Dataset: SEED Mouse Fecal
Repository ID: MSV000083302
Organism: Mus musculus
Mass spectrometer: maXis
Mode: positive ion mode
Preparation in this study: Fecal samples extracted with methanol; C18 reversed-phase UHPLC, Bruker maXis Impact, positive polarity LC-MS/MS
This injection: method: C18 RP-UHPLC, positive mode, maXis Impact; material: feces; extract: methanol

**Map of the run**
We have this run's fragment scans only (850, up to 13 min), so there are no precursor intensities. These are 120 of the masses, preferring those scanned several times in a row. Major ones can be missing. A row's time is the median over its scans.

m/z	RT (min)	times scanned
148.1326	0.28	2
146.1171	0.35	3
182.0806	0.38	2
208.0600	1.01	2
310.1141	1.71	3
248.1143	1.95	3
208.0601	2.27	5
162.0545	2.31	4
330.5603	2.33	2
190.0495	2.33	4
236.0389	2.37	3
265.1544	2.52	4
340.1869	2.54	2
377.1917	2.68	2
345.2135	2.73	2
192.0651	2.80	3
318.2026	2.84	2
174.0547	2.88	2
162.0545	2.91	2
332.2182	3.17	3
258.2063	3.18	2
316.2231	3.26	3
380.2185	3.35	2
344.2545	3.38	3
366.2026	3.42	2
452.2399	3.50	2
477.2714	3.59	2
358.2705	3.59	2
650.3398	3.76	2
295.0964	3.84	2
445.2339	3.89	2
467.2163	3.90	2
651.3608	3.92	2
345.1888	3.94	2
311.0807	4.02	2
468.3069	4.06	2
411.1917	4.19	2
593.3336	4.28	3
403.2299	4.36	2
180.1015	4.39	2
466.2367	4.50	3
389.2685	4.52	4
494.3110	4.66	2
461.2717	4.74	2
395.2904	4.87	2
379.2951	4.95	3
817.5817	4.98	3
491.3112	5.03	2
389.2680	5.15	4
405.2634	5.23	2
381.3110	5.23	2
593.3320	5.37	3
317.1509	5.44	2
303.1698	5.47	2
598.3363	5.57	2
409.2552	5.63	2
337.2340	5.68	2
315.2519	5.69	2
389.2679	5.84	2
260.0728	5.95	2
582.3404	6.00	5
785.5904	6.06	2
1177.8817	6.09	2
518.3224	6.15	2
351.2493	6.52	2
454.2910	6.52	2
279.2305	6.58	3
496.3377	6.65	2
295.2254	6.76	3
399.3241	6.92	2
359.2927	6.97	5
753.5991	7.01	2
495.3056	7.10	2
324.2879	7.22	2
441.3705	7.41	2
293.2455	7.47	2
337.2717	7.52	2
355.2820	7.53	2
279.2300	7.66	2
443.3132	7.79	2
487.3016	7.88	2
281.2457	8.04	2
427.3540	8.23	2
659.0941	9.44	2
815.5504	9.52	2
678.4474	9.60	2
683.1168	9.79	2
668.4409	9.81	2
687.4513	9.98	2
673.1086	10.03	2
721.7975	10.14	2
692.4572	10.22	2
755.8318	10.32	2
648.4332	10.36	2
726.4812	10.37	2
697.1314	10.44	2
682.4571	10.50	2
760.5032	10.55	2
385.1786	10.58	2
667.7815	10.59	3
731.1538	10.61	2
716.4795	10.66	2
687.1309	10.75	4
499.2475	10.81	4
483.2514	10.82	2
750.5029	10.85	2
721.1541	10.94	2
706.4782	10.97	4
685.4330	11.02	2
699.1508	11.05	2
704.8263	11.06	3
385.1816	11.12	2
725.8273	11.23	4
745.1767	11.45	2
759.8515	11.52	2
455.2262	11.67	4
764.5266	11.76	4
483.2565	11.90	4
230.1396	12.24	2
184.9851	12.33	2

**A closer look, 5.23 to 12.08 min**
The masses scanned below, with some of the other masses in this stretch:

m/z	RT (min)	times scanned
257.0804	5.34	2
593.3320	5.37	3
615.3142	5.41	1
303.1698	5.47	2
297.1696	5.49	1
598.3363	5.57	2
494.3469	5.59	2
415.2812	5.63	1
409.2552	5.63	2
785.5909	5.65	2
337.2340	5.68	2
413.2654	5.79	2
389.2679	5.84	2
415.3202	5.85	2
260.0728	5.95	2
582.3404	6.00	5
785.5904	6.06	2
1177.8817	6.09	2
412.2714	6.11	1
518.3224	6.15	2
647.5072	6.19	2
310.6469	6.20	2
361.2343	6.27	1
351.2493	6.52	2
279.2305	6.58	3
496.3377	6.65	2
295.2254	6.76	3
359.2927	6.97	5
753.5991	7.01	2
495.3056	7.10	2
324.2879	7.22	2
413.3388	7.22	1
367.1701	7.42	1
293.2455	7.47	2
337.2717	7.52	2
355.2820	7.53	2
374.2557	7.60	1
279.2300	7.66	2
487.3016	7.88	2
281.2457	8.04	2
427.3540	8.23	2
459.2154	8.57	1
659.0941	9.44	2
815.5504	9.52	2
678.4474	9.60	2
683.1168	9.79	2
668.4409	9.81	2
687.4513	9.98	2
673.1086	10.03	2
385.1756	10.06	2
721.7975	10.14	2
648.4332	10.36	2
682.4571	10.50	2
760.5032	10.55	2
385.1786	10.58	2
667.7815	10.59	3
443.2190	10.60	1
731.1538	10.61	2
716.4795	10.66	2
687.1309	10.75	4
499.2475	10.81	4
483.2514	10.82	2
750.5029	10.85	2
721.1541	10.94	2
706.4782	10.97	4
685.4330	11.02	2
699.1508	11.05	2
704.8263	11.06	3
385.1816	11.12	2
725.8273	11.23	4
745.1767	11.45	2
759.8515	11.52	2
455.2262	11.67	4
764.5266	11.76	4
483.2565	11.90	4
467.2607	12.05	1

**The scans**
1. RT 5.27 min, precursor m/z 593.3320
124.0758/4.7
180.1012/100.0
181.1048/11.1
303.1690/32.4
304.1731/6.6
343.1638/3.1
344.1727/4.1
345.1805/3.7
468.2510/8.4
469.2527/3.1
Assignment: [M+H]+ of C33H44N4O6; best candidate, uncertain: Urobilinogen, CCC1=C(C)C(Cc2[nH]c(Cc3[nH]c(CC4NC(=O)C(C)=C4CC)c(C)c3CCC(=O)O)c(CCC(=O)O)c2C)NC1=O. Confidence 0.65. Class: Tetrapyrroles and derivatives.
Annotated peaks:
  m/z 468.2510 C31H34NO3+
  m/z 344.1727 C22H22N3O+
  m/z 303.1690 C17H23N2O3+
  m/z 180.1012 C10H14NO2+
  m/z 124.0758 C7H10NO+
Candidates for C33H44N4O6 [M+H]+, with the chance of each:
  Urobilinogen, CCC1=C(C)C(Cc2[nH]c(Cc3[nH]c(CC4NC(=O)C(C)=C4CC)c(C)c3CCC(=O)O)c(CCC(=O)O)c2C)NC1=O, p=65%
  CCC1=C(C)C(Cc2[nH]c(Cc3[nH]c(CC4NC(=O)C(CC)=C4C)c(C)c3CCC(=O)O)c(CCC(=O)O)c2C)NC1=O, p=6%
  none of these, p=29%

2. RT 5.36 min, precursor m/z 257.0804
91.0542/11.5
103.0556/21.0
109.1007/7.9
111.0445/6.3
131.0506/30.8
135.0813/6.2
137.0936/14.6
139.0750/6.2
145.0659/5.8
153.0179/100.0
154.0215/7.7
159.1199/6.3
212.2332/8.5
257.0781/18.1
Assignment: [M+H]+ of C15H12O4; a weak lead is Pinocembrin, O=C1CC(c2ccccc2)Oc2cc(O)cc(O)c21 or something close to it. Confidence 0.55.
Annotated peaks:
  m/z 257.0781 C15H13O4+ (precursor)
  m/z 153.0179 C7H5O4+
  m/z 111.0445 C6H7O2+
  m/z 91.0542 C7H7+
Candidates for C15H12O4 [M+H]+, with the chance of each:
  Pinocembrin, O=C1CC(c2ccccc2)Oc2cc(O)cc(O)c21, p=20%
  Pinocembrin chalcone, O=C(C=Cc1ccccc1)c1c(O)cc(O)cc1O, p=14%
  none of these, p=66%

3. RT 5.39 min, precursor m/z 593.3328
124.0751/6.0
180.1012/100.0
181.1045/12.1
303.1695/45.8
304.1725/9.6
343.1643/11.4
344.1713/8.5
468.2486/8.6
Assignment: [M+H]+ of C33H44N4O6; best candidate, uncertain: Urobilinogen, CCC1=C(C)C(Cc2[nH]c(Cc3[nH]c(CC4NC(=O)C(C)=C4CC)c(C)c3CCC(=O)O)c(CCC(=O)O)c2C)NC1=O. Confidence 0.65. Class: Tetrapyrroles and derivatives.
Annotated peaks:
  m/z 343.1643 C19H23N2O4+
  m/z 303.1695 C17H23N2O3+
  m/z 180.1012 C10H14NO2+
  m/z 124.0751 C7H10NO+
Candidates for C33H44N4O6 [M+H]+, with the chance of each:
  Urobilinogen, CCC1=C(C)C(Cc2[nH]c(Cc3[nH]c(CC4NC(=O)C(C)=C4CC)c(C)c3CCC(=O)O)c(CCC(=O)O)c2C)NC1=O, p=65%
  CCC1=C(C)C(Cc2[nH]c(Cc3[nH]c(CC4NC(=O)C(CC)=C4C)c(C)c3CCC(=O)O)c(CCC(=O)O)c2C)NC1=O, p=6%
  none of these, p=29%

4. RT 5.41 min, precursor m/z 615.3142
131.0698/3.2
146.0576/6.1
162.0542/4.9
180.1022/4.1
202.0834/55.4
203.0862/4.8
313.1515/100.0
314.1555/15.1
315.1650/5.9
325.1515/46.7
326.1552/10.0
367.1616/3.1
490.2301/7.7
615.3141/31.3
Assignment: Elutes with scan 1, and together they fit one molecule, C33H44N4O6, as [M+H]+ there and [M+Na]+ here. [M+Na]+ of C33H44N4O6, probably Urobilinogen, CCC1=C(C)C(Cc2[nH]c(Cc3[nH]c(CC4NC(=O)C(C)=C4CC)c(C)c3CCC(=O)O)c(CCC(=O)O)c2C)NC1=O. Confidence 0.72. Class: Tetrapyrroles and derivatives.
Annotated peaks:
  m/z 615.3141 C33H44N4NaO6+ (precursor)
  m/z 202.0834 C10H13NNaO2+
  m/z 180.1022 C10H14NO2+
  m/z 162.0542 C9H8NO2+
  m/z 146.0576 C7H9NNaO+
Candidates for C33H44N4O6 [M+Na]+, with the chance of each:
  Urobilinogen, CCC1=C(C)C(Cc2[nH]c(Cc3[nH]c(CC4NC(=O)C(C)=C4CC)c(C)c3CCC(=O)O)c(CCC(=O)O)c2C)NC1=O, p=72%
  CCC1=C(C)C(Cc2[nH]c(Cc3[nH]c(CC4NC(=O)C(CC)=C4C)c(C)c3CCC(=O)O)c(CCC(=O)O)c2C)NC1=O, p=8%
  none of these, p=20%

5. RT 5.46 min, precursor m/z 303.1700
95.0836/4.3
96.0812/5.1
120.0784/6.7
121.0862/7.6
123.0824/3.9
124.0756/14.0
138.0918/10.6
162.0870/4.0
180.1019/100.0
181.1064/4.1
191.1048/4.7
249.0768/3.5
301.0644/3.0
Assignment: Ion formula probably C17H23N2O3+. Confidence 0.53.
Annotated peaks:
  m/z 191.1048 C12H15O2+
  m/z 180.1019 C10H14NO2+
  m/z 138.0918 C8H12NO+
  m/z 124.0756 C7H10NO+
  m/z 121.0862 C5H13O3+
  m/z 96.0812 C6H10N+

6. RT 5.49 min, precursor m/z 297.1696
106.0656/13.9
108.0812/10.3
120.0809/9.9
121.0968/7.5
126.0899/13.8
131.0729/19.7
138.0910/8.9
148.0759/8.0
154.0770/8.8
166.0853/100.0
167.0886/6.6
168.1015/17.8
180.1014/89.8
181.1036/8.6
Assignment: Ion formula probably C16H25O5+. This spectrum alone may not be enough to confirm it. Much of the strong signal is not assigned to this ion.

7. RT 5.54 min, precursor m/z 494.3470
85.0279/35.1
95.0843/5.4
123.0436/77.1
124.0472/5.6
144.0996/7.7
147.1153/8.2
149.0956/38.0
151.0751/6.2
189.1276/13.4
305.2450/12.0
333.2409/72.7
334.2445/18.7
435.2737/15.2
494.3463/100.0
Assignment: Ion formula probably C28H48NO6+. This scan alone may not settle the call. Confidence 0.71.
Annotated peaks:
  m/z 494.3463 C28H48NO6+ (precursor)
  m/z 435.2737 C25H39O6+ (loss of C3H9N)
  m/z 333.2409 C21H33O3+
  m/z 305.2450 C20H33O2+
  m/z 189.1276 C13H17O+
  m/z 151.0751 C9H11O2+
  m/z 149.0956 C10H13O+
  m/z 147.1153 C11H15+
  m/z 95.0843 C7H11+
  m/z 85.0279 C4H5O2+

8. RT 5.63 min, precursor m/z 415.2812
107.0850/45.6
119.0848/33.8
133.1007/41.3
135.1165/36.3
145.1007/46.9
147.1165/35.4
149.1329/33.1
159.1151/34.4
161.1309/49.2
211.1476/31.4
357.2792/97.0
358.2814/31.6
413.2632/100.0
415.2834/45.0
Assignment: Ion formula C24H40NaO4+; adduct and structure open. Confidence 0.96. Class: Steroids and steroid derivatives.
Annotated peaks:
  m/z 415.2834 C24H40NaO4+ (precursor)
  m/z 357.2792 C24H37O2+
  m/z 211.1476 C16H19+
  m/z 161.1309 C12H17+
  m/z 159.1151 C12H15+
  m/z 149.1329 C11H17+
  m/z 147.1165 C11H15+
  m/z 145.1007 C11H13+
  m/z 135.1165 C10H15+
  m/z 133.1007 C10H13+
  m/z 119.0848 C9H11+
  m/z 107.0850 C8H11+

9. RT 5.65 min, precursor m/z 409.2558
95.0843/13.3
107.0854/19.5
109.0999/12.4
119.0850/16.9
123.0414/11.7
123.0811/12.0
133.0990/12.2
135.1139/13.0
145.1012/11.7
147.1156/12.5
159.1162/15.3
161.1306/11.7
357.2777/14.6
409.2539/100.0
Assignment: Ion formula probably C23H37O6+. This scan alone may not settle the call.

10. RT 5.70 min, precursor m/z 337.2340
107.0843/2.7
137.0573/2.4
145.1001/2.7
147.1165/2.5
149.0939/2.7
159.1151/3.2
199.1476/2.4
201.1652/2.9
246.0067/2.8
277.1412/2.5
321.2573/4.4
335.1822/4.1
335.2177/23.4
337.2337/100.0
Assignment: Ion formula probably C20H33O4+. This scan alone may not settle the call.

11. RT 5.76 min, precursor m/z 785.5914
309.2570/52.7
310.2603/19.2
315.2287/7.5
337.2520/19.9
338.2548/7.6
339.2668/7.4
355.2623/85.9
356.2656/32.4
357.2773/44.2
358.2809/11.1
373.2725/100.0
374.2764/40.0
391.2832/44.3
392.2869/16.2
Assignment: Ion formula probably C48H81O8+. Confidence 0.58.
Annotated peaks:
  m/z 391.2832 C24H39O4+
  m/z 373.2725 C24H37O3+
  m/z 357.2773 C24H37O2+
  m/z 355.2623 C24H35O2+
  m/z 339.2668 C24H35O+
  m/z 337.2520 C24H33O+
  m/z 315.2287 C21H31O2+
  m/z 309.2570 C23H33+

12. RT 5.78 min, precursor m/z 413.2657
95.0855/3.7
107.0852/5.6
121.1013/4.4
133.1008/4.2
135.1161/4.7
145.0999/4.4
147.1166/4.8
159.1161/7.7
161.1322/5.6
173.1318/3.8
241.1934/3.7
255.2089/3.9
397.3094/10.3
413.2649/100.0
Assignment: Ion formula C24H38NaO4+; adduct and structure open. Confidence 0.97. Class: Steroids and steroid derivatives.
Annotated peaks:
  m/z 413.2649 C24H38NaO4+ (precursor)
  m/z 241.1934 C18H25+
  m/z 173.1318 C13H17+
  m/z 161.1322 C12H17+
  m/z 159.1161 C12H15+
  m/z 147.1166 C11H15+
  m/z 145.0999 C11H13+
  m/z 135.1161 C10H15+
  m/z 133.1008 C10H13+
  m/z 121.1013 C9H13+
  m/z 107.0852 C8H11+
  m/z 95.0855 C7H11+

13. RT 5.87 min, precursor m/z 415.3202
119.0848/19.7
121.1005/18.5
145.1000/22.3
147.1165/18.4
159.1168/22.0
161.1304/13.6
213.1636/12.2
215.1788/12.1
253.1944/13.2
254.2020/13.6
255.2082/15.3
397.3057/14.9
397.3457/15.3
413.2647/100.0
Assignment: Ion formula C27H43O3+; adduct and structure open. Confidence 0.98. Class: Steroids and steroid derivatives.
Annotated peaks:
  m/z 397.3057 C27H41O2+ (loss of H2O)
  m/z 255.2082 C19H27+
  m/z 254.2020 C19H26+•
  m/z 253.1944 C19H25+
  m/z 215.1788 C16H23+
  m/z 213.1636 C16H21+
  m/z 159.1168 C12H15+
  m/z 147.1165 C11H15+
  m/z 145.1000 C11H13+
  m/z 121.1005 C9H13+
  m/z 119.0848 C9H11+
Candidates for C27H46O5 [M+H-2H2O]+, with the chance of each:
  1beta,3alpha,7alpha-trihydroxy-5beta-cholestan-26-oic acid, CC(CCCC(C)C1CCC2C3C(O)CC4CC(O)CC(O)C4(C)C3CCC12C)C(=O)O, p=8%
  CC(CCCC(C)C1CC(O)C2C3C(O)CC4CC(O)CCC4(C)C3CCC12C)C(=O)O, p=5%
  none of these, p=87%

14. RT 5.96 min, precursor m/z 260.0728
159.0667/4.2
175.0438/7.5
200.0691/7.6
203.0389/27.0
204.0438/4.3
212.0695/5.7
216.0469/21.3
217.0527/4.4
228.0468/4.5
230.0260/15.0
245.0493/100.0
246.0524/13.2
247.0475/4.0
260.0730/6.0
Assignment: C14H14NO2S+; most likely C14H13NO2S as [M+H]+. No structure assigned. Confidence 0.88.
Annotated peaks:
  m/z 260.0730 C14H14NO2S+ (precursor)
  m/z 245.0493 C13H11NO2S+•
  m/z 230.0260 C12H8NO2S+ (loss of C2H6)
  m/z 228.0468 C13H10NOS+ (loss of CH4O)
  m/z 216.0469 C12H10NOS+ (loss of C2H4O)
  m/z 212.0695 C13H10NO2+ (loss of CH4S)
  m/z 203.0389 C11H9NOS+•
  m/z 200.0691 C12H10NO2+ (loss of C2H4S)

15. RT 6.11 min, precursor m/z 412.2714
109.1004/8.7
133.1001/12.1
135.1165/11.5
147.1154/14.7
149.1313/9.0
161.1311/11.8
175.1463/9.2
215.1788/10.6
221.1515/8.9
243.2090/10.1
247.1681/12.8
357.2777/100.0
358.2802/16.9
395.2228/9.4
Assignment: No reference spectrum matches. No confident formula. By mass alone: 149.1313 C11H17+, 135.1165 C10H15+, 133.1001 C10H13+, 109.1004 C8H13+.

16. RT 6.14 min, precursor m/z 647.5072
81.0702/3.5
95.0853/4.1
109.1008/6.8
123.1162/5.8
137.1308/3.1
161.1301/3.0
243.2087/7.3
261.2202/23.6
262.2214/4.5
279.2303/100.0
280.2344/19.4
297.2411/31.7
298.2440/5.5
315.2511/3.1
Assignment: Ion formula probably C36H71O9+. Confidence 0.57.
Annotated peaks:
  m/z 297.2411 C18H33O3+
  m/z 279.2303 C18H31O2+
  m/z 261.2202 C18H29O+
  m/z 243.2087 C18H27+
  m/z 123.1162 C9H15+
  m/z 109.1008 C8H13+
  m/z 95.0853 C7H11+

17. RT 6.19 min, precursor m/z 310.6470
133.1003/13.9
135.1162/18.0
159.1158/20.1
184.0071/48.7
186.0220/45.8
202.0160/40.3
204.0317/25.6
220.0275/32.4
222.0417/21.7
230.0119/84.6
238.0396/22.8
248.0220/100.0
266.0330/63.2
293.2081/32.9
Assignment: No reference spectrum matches. No confident formula.

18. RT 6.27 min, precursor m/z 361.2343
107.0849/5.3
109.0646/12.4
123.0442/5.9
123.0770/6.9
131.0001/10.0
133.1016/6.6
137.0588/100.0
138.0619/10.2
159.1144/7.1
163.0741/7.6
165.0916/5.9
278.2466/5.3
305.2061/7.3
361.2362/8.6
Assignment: Ion formula C22H33O4+; adduct and structure open. This scan alone may not settle the call. Confidence 0.96.
Annotated peaks:
  m/z 361.2362 C22H33O4+ (precursor)
  m/z 163.0741 C10H11O2+
  m/z 137.0588 C8H9O2+
  m/z 133.1016 C10H13+
  m/z 109.0646 C7H9O+
  m/z 107.0849 C8H11+

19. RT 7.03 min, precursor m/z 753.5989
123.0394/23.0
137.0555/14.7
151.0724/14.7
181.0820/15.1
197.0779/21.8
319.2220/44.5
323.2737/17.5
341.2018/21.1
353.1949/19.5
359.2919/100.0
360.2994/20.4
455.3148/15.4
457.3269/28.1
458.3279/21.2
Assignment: Ion formula C48H81O6+; adduct and structure open. This scan alone may not settle the call. Confidence 0.98.
Annotated peaks:
  m/z 457.3269 C29H45O4+
  m/z 455.3148 C29H43O4+
  m/z 360.2994 C24H40O2+•
  m/z 359.2919 C24H39O2+
  m/z 353.1949 C19H29O6+
  m/z 323.2737 C24H35+

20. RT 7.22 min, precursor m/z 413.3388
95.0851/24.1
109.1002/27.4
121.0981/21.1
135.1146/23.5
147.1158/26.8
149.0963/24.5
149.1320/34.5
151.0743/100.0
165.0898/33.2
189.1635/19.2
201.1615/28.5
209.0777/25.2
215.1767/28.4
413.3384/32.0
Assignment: Ion formula probably C28H45O2+. Confidence 0.80. Class: Steroids and steroid derivatives.
Annotated peaks:
  m/z 413.3384 C28H45O2+ (precursor)
  m/z 201.1615 C15H21+
  m/z 189.1635 C14H21+
  m/z 165.0898 C10H13O2+
  m/z 151.0743 C9H11O2+
  m/z 149.1320 C11H17+
  m/z 149.0963 C10H13O+
  m/z 147.1158 C11H15+
  m/z 109.1002 C8H13+
  m/z 95.0851 C7H11+

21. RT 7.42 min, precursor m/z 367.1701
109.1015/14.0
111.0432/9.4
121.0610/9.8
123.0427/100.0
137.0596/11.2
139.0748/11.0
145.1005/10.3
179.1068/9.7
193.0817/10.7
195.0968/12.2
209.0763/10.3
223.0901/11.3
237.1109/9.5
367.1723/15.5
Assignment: Ion formula probably C17H28NaO7+. This spectrum alone may not be enough to confirm it. Confidence 0.51.
Annotated peaks:
  m/z 367.1723 C17H28NaO7+ (precursor)
  m/z 237.1109 C13H17O4+
  m/z 209.0763 C9H14NaO4+
  m/z 193.0817 C9H14NaO3+
  m/z 179.1068 C11H15O2+
  m/z 145.1005 C11H13+
  m/z 139.0748 C8H11O2+
  m/z 137.0596 C8H9O2+
  m/z 121.0610 C6H10NaO+
  m/z 111.0432 C6H7O2+
  m/z 109.1015 C8H13+

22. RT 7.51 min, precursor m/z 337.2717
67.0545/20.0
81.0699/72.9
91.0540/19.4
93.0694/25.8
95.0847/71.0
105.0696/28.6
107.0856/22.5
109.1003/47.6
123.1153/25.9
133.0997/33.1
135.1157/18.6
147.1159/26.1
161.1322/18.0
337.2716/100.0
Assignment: Tentatively the lipid MG 18:2 (C21H38O4, [M+H-H2O]+). Confidence 0.57.
Annotated peaks:
  m/z 337.2716 C21H37O3+ (precursor)
  m/z 161.1322 C12H17+
  m/z 147.1159 C11H15+
  m/z 135.1157 C10H15+
  m/z 133.0997 C10H13+
  m/z 123.1153 C9H15+
  m/z 109.1003 C8H13+
  m/z 107.0856 C8H11+
  m/z 105.0696 C8H9+
  m/z 95.0847 C7H11+
  m/z 93.0694 C7H9+
  m/z 91.0540 C7H7+
  m/z 81.0699 C6H9+
  m/z 67.0545 C5H7+

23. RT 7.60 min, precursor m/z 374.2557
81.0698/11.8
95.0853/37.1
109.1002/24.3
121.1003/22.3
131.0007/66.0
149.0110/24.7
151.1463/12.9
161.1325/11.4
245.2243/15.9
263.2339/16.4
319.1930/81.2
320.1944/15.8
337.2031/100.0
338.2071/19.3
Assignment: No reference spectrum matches. No confident formula. By mass alone: 161.1325 C12H17+, 121.1003 C9H13+, 109.1002 C8H13+, 95.0853 C7H11+, 81.0698 C6H9+.

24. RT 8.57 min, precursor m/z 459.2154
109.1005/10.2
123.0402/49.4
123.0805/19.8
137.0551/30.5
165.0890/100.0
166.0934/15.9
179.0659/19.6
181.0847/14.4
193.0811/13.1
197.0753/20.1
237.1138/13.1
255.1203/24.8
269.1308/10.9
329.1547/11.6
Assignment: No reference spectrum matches. No confident formula. By mass alone: 123.0805 C8H11O+, 109.1005 C8H13+.

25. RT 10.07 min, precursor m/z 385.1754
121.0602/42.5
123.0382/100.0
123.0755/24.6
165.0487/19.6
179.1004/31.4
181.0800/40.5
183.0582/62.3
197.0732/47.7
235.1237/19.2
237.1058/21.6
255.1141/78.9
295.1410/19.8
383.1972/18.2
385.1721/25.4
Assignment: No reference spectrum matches. No confident formula.

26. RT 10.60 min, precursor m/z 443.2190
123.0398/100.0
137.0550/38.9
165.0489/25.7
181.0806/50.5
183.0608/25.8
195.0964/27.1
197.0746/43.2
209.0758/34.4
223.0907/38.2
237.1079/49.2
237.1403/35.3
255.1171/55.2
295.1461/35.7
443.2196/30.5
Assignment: Ion formula probably C24H31N2O6+. This spectrum alone may not be enough to confirm it. Confidence 0.63.
Annotated peaks:
  m/z 443.2196 C24H31N2O6+ (precursor)
  m/z 295.1461 C23H19+
  m/z 237.1079 C8H17N2O6+
  m/z 223.0907 C7H15N2O6+
  m/z 209.0758 C6H13N2O6+
  m/z 197.0746 C5H13N2O6+
  m/z 195.0964 C6H15N2O5+
  m/z 183.0608 C4H11N2O6+
  m/z 181.0806 C5H13N2O5+
  m/z 165.0489 C4H9N2O5+
  m/z 137.0550 C3H9N2O4+

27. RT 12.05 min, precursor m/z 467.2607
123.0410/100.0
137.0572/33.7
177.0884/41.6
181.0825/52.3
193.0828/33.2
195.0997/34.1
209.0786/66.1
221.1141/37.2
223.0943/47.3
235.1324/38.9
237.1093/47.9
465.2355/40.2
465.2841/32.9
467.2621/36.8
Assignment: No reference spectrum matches. No confident formula.

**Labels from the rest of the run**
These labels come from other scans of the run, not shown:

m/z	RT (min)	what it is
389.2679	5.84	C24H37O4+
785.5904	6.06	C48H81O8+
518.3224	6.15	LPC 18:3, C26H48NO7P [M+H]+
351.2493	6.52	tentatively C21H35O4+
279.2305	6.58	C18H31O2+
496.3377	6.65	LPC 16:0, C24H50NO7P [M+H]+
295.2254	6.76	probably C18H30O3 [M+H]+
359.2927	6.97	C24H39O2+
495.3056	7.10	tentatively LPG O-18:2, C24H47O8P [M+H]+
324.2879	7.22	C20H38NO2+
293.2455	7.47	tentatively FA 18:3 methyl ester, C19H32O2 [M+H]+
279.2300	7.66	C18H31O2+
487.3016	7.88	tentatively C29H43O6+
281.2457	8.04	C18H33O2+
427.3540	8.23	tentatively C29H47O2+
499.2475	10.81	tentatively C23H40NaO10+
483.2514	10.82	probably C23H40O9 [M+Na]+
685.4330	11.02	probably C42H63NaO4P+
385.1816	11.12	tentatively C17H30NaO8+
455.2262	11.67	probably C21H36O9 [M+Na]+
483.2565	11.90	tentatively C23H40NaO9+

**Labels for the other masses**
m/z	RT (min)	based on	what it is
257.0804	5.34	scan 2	tentatively Pinocembrin or an isomer, C15H12O4 [M+H]+
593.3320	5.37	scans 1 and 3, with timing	probably [M+H]+ of the molecule that gives 615.3142 (likely Urobilinogen)
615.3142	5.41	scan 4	likely Urobilinogen, C33H44N4O6 [M+Na]+
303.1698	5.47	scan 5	tentatively C17H23N2O3+
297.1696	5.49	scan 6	tentatively C16H25O5+ (the spectrum may be mixed)
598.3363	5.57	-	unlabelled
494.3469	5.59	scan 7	tentatively C28H48NO6+
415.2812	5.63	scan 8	C24H40NaO4+
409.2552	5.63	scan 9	tentatively C23H37O6+
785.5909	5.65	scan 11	tentatively C48H81O8+
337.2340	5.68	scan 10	tentatively C20H33O4+
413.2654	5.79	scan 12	C24H38NaO4+
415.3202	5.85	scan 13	C27H43O3+
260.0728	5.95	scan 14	probably C14H13NO2S [M+H]+
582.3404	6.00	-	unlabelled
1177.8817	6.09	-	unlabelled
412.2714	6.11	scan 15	unlabelled
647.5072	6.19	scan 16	tentatively C36H71O9+
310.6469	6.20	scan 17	unlabelled
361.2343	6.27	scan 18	probably C22H33O4+
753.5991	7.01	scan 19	probably C48H81O6+
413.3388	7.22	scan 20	tentatively C28H45O2+
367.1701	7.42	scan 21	tentatively C17H28NaO7+
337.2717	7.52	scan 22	tentatively MG 18:2, C21H38O4 [M+H-H2O]+
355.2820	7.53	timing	probably [M+H]+ of the molecule that gives 337.2717 (tentatively MG 18:2)
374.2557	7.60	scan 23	unlabelled
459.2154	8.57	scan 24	unlabelled
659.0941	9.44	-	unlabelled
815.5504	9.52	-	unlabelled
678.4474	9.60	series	probably a PEG-type polymer or detergent, one of a series with steps of C2H4O
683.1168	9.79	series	probably a PEG-type polymer or detergent, one of a series with steps of C2H4O
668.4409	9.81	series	probably a PEG-type polymer or detergent, one of a series with steps of C2H4O
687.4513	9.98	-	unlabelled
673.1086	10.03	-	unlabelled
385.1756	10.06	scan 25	unlabelled
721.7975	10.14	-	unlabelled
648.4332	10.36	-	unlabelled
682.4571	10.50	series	probably a PEG-type polymer or detergent, one of a series with steps of C2H4O
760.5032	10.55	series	probably a PEG-type polymer or detergent, one of a series with steps of C2H4O
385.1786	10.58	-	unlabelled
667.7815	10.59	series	probably a PEG-type polymer or detergent, one of a series with steps of C2H4O
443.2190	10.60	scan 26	tentatively C24H31N2O6+
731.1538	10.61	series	probably a PEG-type polymer or detergent, one of a series with steps of C2H4O
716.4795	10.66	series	probably a PEG-type polymer or detergent, one of a series with steps of C2H4O
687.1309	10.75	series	probably a PEG-type polymer or detergent, one of a series with steps of C2H4O
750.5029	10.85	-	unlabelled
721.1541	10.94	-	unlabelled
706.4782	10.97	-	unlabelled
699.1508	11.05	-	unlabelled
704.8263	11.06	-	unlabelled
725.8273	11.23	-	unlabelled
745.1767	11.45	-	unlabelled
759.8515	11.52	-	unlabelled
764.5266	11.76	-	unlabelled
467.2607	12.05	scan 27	unlabelled

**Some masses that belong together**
- At 5.41 min, 2 masses probably come from one molecule, likely Urobilinogen (C33H44N4O6): 615.3142 [M+Na]+ and 593.3320 [M+H]+.
- At 7.52 min, 2 masses probably come from one molecule, tentatively MG 18:2 (C21H38O4): 337.2717 [M+H-H2O]+ and 355.2820 [M+H]+.